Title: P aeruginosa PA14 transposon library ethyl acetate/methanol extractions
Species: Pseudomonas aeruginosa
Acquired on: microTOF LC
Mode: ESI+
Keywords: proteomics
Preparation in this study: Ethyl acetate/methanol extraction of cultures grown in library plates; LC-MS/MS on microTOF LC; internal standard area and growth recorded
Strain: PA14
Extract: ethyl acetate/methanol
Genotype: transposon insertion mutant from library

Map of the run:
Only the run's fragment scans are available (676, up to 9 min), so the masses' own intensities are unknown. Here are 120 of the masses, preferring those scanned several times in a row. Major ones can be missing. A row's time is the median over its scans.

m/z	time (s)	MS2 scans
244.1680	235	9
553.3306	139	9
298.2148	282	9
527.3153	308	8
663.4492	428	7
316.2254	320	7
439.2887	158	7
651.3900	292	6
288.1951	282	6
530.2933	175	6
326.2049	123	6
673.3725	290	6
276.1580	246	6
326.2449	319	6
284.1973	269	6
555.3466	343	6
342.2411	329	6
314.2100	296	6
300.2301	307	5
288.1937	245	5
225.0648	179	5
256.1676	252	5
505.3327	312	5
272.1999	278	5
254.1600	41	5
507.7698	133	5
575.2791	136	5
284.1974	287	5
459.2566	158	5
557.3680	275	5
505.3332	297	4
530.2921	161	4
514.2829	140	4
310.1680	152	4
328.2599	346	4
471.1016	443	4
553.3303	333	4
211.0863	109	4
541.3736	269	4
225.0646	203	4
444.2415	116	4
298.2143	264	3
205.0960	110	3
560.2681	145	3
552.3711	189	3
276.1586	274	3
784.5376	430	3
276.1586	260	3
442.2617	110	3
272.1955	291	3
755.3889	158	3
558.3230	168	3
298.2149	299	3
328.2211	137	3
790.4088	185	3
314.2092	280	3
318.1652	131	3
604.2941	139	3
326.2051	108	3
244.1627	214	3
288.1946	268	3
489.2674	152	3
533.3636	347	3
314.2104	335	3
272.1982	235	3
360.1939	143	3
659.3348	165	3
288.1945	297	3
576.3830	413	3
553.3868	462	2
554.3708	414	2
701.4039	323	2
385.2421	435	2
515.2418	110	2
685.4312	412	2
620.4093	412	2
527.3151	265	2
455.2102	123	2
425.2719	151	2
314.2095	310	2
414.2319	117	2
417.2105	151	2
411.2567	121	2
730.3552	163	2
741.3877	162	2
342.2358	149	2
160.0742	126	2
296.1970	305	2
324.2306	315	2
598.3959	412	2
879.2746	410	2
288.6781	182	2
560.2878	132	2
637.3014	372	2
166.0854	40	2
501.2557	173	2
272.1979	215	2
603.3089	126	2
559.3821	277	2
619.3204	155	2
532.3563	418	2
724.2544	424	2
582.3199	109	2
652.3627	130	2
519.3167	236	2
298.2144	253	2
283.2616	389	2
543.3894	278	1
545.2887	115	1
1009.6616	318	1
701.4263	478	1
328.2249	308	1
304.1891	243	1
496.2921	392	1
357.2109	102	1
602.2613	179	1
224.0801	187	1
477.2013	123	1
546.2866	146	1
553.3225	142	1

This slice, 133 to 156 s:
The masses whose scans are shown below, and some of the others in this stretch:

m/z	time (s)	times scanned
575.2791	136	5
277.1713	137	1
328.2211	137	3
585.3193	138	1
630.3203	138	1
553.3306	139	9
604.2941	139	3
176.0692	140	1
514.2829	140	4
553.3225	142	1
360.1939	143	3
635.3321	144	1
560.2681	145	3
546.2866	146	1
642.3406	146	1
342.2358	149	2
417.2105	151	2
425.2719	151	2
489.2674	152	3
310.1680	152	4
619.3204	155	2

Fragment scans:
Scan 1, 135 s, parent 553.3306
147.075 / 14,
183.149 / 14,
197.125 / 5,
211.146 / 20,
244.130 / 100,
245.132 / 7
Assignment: Tentatively CC(C)CC(N)C(=O)N1CCCC1C(=O)NC(C(=O)N1CCCC1C(=O)NC(CCC(N)=O)C(=O)O)C(C)C or a related isomer (C26H44N6O7, [M+H]+). (p = 0.54).
Peak assignments:
  147.075 C5H11N2O3+
  183.149 C10H19N2O+
  197.125 C5H17N4O4+
  244.130 C10H18N3O4+

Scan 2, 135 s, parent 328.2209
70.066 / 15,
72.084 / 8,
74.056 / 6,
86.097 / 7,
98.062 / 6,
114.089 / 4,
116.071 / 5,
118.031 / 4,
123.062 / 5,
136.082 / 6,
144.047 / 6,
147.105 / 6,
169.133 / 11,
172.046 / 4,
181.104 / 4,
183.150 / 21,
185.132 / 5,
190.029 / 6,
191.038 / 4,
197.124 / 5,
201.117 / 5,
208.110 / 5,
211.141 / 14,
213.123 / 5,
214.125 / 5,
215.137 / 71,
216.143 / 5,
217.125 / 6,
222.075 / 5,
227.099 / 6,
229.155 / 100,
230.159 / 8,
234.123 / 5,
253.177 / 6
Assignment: Likely formula C16H29N3O4 ([M+H]+, ion C16H30N3O4+). (p = 0.73).
Peak assignments:
  70.066 C4H8N+
  86.097 C5H12N+
  116.071 C5H10NO2+
  169.133 C9H17N2O+
  183.150 C10H19N2O+
  185.132 C14H17+
  213.123 C10H17N2O3+
  215.137 C10H19N2O3+
  229.155 C11H21N2O3+
Candidates for C16H29N3O4 [M+H]+, with the chance of each:
  Diprotin B, CC(C)CC(NC(=O)C1CCCN1C(=O)C(N)C(C)C)C(=O)O (9%)
  CCC(C)C(NC(=O)C1CCCN1C(=O)C(N)C(C)C)C(=O)O (5%)
  not listed (86%)

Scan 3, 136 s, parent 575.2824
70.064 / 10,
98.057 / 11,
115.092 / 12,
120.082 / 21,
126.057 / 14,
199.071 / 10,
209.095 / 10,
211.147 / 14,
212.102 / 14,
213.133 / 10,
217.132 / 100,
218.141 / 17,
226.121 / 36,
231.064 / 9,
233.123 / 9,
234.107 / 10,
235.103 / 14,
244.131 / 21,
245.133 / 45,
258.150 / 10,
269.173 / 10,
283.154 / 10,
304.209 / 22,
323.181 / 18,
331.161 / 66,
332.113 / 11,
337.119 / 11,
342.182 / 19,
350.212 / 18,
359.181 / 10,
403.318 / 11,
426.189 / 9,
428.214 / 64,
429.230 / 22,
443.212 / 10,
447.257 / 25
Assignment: Tentative composition C27H39N6O8+. (p = 0.52).
Peak assignments:
  70.064 C4H8N+
  120.082 C8H10N+
  209.095 C15H13O+
  211.147 C16H19+
  212.102 C9H14N3O3+
  217.132 C13H17N2O+
  233.123 C8H17N4O4+
  234.107 C8H16N3O5+
  235.103 C7H15N4O5+
  258.150 C16H20NO2+
  332.113 C17H18NO6+
  350.212 C23H28NO2+
Candidates for C27H38N6O8 [M+H]+, with the chance of each:
  NC(=O)CCC(NC(=O)C1CCCN1C(=O)C1CCCN1C(=O)C(N)Cc1ccccc1)C(=O)NC(CO)C(=O)O (32%)
  not listed (68%)

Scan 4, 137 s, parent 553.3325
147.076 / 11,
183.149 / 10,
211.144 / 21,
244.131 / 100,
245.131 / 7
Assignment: Tentatively CC(C)CC(N)C(=O)N1CCCC1C(=O)NC(C(=O)N1CCCC1C(=O)NC(CCC(N)=O)C(=O)O)C(C)C or a related isomer (C26H44N6O7, [M+H]+). (p = 0.54).
Peak assignments:
  147.076 C5H11N2O3+
  183.149 C10H19N2O+
  211.144 C11H19N2O2+

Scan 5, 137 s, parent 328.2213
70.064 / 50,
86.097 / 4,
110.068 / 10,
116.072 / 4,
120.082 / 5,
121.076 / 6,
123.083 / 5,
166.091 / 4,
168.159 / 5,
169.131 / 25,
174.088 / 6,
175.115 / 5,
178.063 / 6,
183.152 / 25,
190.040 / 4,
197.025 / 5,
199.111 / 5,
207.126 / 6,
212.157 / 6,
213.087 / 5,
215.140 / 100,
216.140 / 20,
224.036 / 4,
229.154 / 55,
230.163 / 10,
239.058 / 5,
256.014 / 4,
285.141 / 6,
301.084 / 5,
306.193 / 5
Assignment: Likely formula C16H29N3O4 ([M+H]+, ion C16H30N3O4+). (p = 0.94).
Peak assignments:
  70.064 C4H8N+
  86.097 C5H12N+
  116.072 C5H10NO2+
  120.082 C8H10N+
  121.076 C7H9N2+
  174.088 C6H12N3O3+
  199.111 C14H15O+
  213.087 C9H13N2O4+
  215.140 C10H19N2O3+
  216.140 C14H18NO+
  229.154 C11H21N2O3+
Candidates for C16H29N3O4 [M+H]+, with the chance of each:
  Ile-Pro-Val, CCC(C)C(N)C(=O)N1CCCC1C(=O)NC(C(=O)O)C(C)C (29%)
  Leu-Pro-Val, CC(C)CC(N)C(=O)N1CCCC1C(=O)NC(C(=O)O)C(C)C (10%)
  CCC(C)C(NC(=O)C1CCCN1C(=O)C(N)C(C)C)C(=O)O (3%)
  not listed (58%)

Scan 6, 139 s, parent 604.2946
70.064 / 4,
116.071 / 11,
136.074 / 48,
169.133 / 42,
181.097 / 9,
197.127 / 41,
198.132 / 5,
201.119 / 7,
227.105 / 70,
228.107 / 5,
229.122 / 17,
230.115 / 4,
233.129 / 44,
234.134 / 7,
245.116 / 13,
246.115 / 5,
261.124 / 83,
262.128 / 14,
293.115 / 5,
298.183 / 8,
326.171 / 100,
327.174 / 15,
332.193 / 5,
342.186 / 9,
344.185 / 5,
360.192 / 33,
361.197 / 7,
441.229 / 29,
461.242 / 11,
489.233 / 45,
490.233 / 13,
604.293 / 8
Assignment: Likely beta-casochemotide-1, CC(C)C(NC(=O)C1CCCN1C(=O)C(N)Cc1ccc(O)cc1)C(=O)NC(CCC(=O)O)C(=O)N1CCCC1C(=O)O or a close isomer (C29H41N5O9, [M+H]+). (p = 0.70). Class: Polypeptides.
Peak assignments:
  70.064 C4H8N+
  116.071 C5H10NO2+
  169.133 C9H17N2O+
  181.097 C9H13N2O2+
  229.122 C15H17O2+
  233.129 C13H17N2O2+
  245.116 C15H17O3+
  261.124 C14H17N2O3+
  326.171 C15H24N3O5+
  332.193 C13H26N5O5+
  342.186 C12H28N3O8+
  489.233 C24H33N4O7+
  604.293 precursor

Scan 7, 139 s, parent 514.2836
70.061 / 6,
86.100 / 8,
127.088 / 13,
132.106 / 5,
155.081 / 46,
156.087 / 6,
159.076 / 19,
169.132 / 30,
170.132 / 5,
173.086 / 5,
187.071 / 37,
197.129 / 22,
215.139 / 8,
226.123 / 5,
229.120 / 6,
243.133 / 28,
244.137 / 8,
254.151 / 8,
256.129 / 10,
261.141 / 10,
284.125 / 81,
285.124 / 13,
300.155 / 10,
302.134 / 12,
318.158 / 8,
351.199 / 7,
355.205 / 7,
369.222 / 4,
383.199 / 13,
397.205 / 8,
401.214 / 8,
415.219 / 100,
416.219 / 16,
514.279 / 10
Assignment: Tentative composition C23H40N5O8+. A better scan would help confirm this. (p = 0.69).
Peak assignments:
  127.088 C6H11N2O+
  155.081 C7H11N2O2+
  159.076 C6H11N2O3+
  187.071 C7H11N2O4+
  197.129 C10H17N2O2+
  215.139 C10H19N2O3+
  226.123 C15H16NO+
  254.151 C12H20N3O3+
  256.129 C11H18N3O4+
  284.125 C12H18N3O5+
  300.155 C13H22N3O5+
  369.222 C15H33N2O8+
  383.199 C22H27N2O4+
  397.205 C18H29N4O6+
  415.219 C18H31N4O7+

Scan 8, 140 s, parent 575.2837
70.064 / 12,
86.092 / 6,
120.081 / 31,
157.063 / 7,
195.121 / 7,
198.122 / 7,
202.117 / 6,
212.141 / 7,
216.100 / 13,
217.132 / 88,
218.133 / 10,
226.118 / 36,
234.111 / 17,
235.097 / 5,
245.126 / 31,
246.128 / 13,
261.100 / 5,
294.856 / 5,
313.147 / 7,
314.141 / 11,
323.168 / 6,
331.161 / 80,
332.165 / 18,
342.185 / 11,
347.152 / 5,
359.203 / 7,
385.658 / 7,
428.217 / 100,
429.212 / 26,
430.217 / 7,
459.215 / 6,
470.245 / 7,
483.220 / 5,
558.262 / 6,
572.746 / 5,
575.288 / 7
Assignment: Likely NC(=O)CCC(NC(=O)C1CCCN1C(=O)C1CCCN1C(=O)C(N)Cc1ccccc1)C(=O)NC(CO)C(=O)O or a close isomer (C27H38N6O8, [M+H]+). (p = 0.74). Class: Polypeptides.
Peak assignments:
  70.064 C4H8N+
  120.081 C8H10N+
  226.118 C10H16N3O3+
  558.262 C27H36N5O8+
  575.288 precursor

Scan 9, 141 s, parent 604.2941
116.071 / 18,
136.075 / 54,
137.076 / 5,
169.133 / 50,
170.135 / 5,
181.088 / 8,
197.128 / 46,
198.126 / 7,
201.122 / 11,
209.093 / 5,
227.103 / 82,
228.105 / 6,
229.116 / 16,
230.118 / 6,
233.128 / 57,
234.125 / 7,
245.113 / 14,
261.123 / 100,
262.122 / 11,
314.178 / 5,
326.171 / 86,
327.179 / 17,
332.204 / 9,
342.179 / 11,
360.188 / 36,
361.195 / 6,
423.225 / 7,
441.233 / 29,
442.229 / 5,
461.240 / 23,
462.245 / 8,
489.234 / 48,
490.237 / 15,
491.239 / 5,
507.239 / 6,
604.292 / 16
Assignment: Likely beta-casochemotide-1, CC(C)C(NC(=O)C1CCCN1C(=O)C(N)Cc1ccc(O)cc1)C(=O)NC(CCC(=O)O)C(=O)N1CCCC1C(=O)O or a close isomer (C29H41N5O9, [M+H]+). (p = 0.73). Class: Polypeptides.
Peak assignments:
  116.071 C5H10NO2+
  136.075 C8H10NO+
  169.133 C9H17N2O+
  197.128 C10H17N2O2+
  209.093 C10H13N2O3+
  227.103 C10H15N2O4+
  233.128 C13H17N2O2+
  245.113 C10H17N2O5+
  261.123 C14H17N2O3+
  262.122 C18H16NO+
  326.171 C15H24N3O5+
  489.234 C24H33N4O7+
  604.292 precursor

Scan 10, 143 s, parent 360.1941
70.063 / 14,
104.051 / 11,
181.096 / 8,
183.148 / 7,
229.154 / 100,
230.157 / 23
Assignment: Likely formula C16H29N3O4S ([M+H]+, ion C16H30N3O4S+). (p = 0.89).
Peak assignments:
  70.063 C4H8N+
  181.096 C9H13N2O2+
  183.148 C10H19N2O+
  229.154 C11H21N2O3+
Candidates for C16H29N3O4S [M+H]+, with the chance of each:
  Met-Pro-Ile, CCC(C)C(NC(=O)C1CCCN1C(=O)C(N)CCSC)C(=O)O (26%)
  Met-Pro-Leu, CSCCC(N)C(=O)N1CCCC1C(=O)NC(CC(C)C)C(=O)O (21%)
  not listed (53%)

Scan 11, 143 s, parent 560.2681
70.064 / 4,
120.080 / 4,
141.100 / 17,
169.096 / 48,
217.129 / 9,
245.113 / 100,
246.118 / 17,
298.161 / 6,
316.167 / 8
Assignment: Likely CC(N)C(=O)N1CCCC1C(=O)NC(Cc1ccccc1)C(=O)N1CCCC1C(=O)NC(CCC(=O)O)C(=O)O or a close isomer (C27H37N5O8, [M+H]+). (p = 0.75). Class: Polypeptides.
Peak assignments:
  70.064 C4H8N+
  120.080 C8H10N+
  169.096 C8H13N2O2+
  217.129 C8H17N4O3+
  245.113 C10H17N2O5+

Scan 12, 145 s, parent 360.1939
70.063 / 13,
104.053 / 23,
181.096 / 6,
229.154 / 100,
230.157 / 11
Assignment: Likely formula C16H29N3O4S ([M+H]+, ion C16H30N3O4S+). (p = 0.90).
Peak assignments:
  104.053 C4H10NS+
  181.096 C9H13N2O2+
  229.154 C11H21N2O3+
Candidates for C16H29N3O4S [M+H]+, with the chance of each:
  Met-Pro-Ile, CCC(C)C(NC(=O)C1CCCN1C(=O)C(N)CCSC)C(=O)O (26%)
  Met-Pro-Leu, CSCCC(N)C(=O)N1CCCC1C(=O)NC(CC(C)C)C(=O)O (21%)
  not listed (53%)

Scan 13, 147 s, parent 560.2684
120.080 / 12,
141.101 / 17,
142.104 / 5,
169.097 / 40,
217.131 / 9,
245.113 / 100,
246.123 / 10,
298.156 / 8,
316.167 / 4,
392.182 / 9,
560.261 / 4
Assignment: Likely CC(N)C(=O)N1CCCC1C(=O)NC(Cc1ccccc1)C(=O)N1CCCC1C(=O)NC(CCC(=O)O)C(=O)O or a close isomer (C27H37N5O8, [M+H]+). (p = 0.75).
Peak assignments:
  120.080 C8H10N+
  141.101 C7H13N2O+
  169.097 C8H13N2O2+
  245.113 C10H17N2O5+
  246.123 C13H16N3O2+

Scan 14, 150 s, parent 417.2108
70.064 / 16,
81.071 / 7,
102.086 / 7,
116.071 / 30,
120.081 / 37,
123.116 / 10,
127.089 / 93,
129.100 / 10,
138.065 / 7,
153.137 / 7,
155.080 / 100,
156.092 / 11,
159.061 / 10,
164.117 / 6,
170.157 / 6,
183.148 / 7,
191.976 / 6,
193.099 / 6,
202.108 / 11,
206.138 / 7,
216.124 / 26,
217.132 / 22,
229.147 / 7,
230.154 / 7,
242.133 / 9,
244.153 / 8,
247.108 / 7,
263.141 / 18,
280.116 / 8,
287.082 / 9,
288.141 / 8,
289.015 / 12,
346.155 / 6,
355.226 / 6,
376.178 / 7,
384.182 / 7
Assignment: Tentative composition C21H29N4O5+. A better scan would help confirm this. (p = 0.72).
Peak assignments:
  70.064 C4H8N+
  81.071 C6H9+
  116.071 C5H10NO2+
  120.081 C8H10N+
  123.116 C9H15+
  138.065 C6H8N3O+
  155.080 C7H11N2O2+
  164.117 C9H14N3+
  183.148 C10H19N2O+
  202.108 C9H16NO4+
  206.138 C9H20NO4+
  216.124 C10H18NO4+
  229.147 C13H17N4+
  230.154 C15H20NO+
  244.153 C12H22NO4+
  247.108 C13H15N2O3+
  280.116 C14H18NO5+
  288.141 C20H18NO+
  346.155 C21H20N3O2+
Candidates for C21H28N4O5 [M+H]+, with the chance of each:
  NC(Cc1ccccc1)C(=O)N1CCCC1C(=O)NCC(=O)N1CCCC1C(=O)O (13%)
  not listed (87%)

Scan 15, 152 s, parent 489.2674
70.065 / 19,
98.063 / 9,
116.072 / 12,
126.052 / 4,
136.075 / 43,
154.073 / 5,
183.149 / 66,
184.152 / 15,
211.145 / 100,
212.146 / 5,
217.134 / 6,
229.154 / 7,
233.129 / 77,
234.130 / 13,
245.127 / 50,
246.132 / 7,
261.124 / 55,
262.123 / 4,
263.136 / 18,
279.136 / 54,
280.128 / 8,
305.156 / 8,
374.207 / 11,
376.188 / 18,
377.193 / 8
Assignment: Tentatively CC(C)CC(N)C(=O)N1CCCC1C(=O)NC(Cc1ccc(O)cc1)C(=O)N1CCCC1C(=O)O or a related isomer (C25H36N4O6, [M+H]+). (p = 0.52). Class: Polypeptides.
Peak assignments:
  70.065 C4H8N+
  116.072 C5H10NO2+
  136.075 C8H10NO+
  183.149 C10H19N2O+
  211.145 C11H19N2O2+
  217.134 C13H17N2O+
  229.154 C11H21N2O3+
  233.129 C13H17N2O2+
  261.124 C14H17N2O3+
  262.123 C18H16NO+
  280.128 C13H18N3O4+
  374.207 C20H28N3O4+
Candidates for C25H36N4O6 [M+H]+, with the chance of each:
  CC(C)CC(N)C(=O)N1CCCC1C(=O)NC(Cc1ccc(O)cc1)C(=O)N1CCCC1C(=O)O (38%)
  CCC(C)C(N)C(=O)N1CCCC1C(=O)NC(Cc1ccc(O)cc1)C(=O)N1CCCC1C(=O)O (in silico) (6%)
  not listed (56%)

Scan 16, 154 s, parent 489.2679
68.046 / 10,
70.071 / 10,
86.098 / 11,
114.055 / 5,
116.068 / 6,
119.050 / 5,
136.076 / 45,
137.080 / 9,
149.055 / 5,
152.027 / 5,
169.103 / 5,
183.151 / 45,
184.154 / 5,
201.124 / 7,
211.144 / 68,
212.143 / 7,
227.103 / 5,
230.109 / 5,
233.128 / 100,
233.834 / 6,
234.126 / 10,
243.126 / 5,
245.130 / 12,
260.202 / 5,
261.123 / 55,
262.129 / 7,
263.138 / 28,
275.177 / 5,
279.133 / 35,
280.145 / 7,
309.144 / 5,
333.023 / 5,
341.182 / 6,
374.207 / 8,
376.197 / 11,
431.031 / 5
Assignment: Tentatively CC(C)CC(N)C(=O)N1CCCC1C(=O)NC(Cc1ccc(O)cc1)C(=O)N1CCCC1C(=O)O or a related isomer (C25H36N4O6, [M+H]+). (p = 0.52). Class: Polypeptides.
Peak assignments:
  86.098 C5H12N+
  114.055 C5H8NO2+
  119.050 C8H7O+
  136.076 C8H10NO+
  149.055 C4H9N2O4+
  169.103 C13H13+
  183.151 C10H19N2O+
  201.124 C9H17N2O3+
  211.144 C11H19N2O2+
  212.143 C15H18N+
  227.103 C10H15N2O4+
  233.128 C13H17N2O2+
  243.126 C13H15N4O+
  260.202 C17H26NO+
  261.123 C14H17N2O3+
  279.133 C14H19N2O4+
  280.145 C17H18N3O+
  309.144 C15H21N2O5+
  374.207 C20H28N3O4+
Candidates for C25H36N4O6 [M+H]+, with the chance of each:
  CC(C)CC(N)C(=O)N1CCCC1C(=O)NC(Cc1ccc(O)cc1)C(=O)N1CCCC1C(=O)O (38%)
  CCC(C)C(N)C(=O)N1CCCC1C(=O)NC(Cc1ccc(O)cc1)C(=O)N1CCCC1C(=O)O (in silico) (6%)
  not listed (56%)

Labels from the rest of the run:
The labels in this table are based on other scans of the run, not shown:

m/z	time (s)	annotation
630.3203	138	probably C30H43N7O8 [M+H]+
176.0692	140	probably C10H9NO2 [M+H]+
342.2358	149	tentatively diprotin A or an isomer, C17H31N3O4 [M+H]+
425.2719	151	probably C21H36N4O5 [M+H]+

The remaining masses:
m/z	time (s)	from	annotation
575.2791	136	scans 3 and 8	likely NC(=O)CCC(NC(=O)C1CCCN1C(=O)C1CCCN1C(=O)C(N)Cc1ccccc1)C(=O)NC(CO)C(=O)O or an isomer, C27H38N6O8 [M+H]+
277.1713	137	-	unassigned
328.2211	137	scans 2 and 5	probably C16H29N3O4 [M+H]+
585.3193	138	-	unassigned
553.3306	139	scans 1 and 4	tentatively CC(C)CC(N)C(=O)N1CCCC1C(=O)NC(C(=O)N1CCCC1C(=O)NC(CCC(N)=O)C(=O)O)C(C)C or an isomer, C26H44N6O7 [M+H]+
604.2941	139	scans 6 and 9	likely beta-casochemotide-1 or an isomer, C29H41N5O9 [M+H]+
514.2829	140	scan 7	tentatively C23H40N5O8+
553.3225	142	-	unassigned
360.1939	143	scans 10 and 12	probably C16H29N3O4S [M+H]+
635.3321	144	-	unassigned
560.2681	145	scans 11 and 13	likely CC(N)C(=O)N1CCCC1C(=O)NC(Cc1ccccc1)C(=O)N1CCCC1C(=O)NC(CCC(=O)O)C(=O)O or an isomer, C27H37N5O8 [M+H]+
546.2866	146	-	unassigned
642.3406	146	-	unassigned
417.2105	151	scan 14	tentatively C21H29N4O5+
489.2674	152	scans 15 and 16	tentatively CC(C)CC(N)C(=O)N1CCCC1C(=O)NC(Cc1ccc(O)cc1)C(=O)N1CCCC1C(=O)O or an isomer, C25H36N4O6 [M+H]+
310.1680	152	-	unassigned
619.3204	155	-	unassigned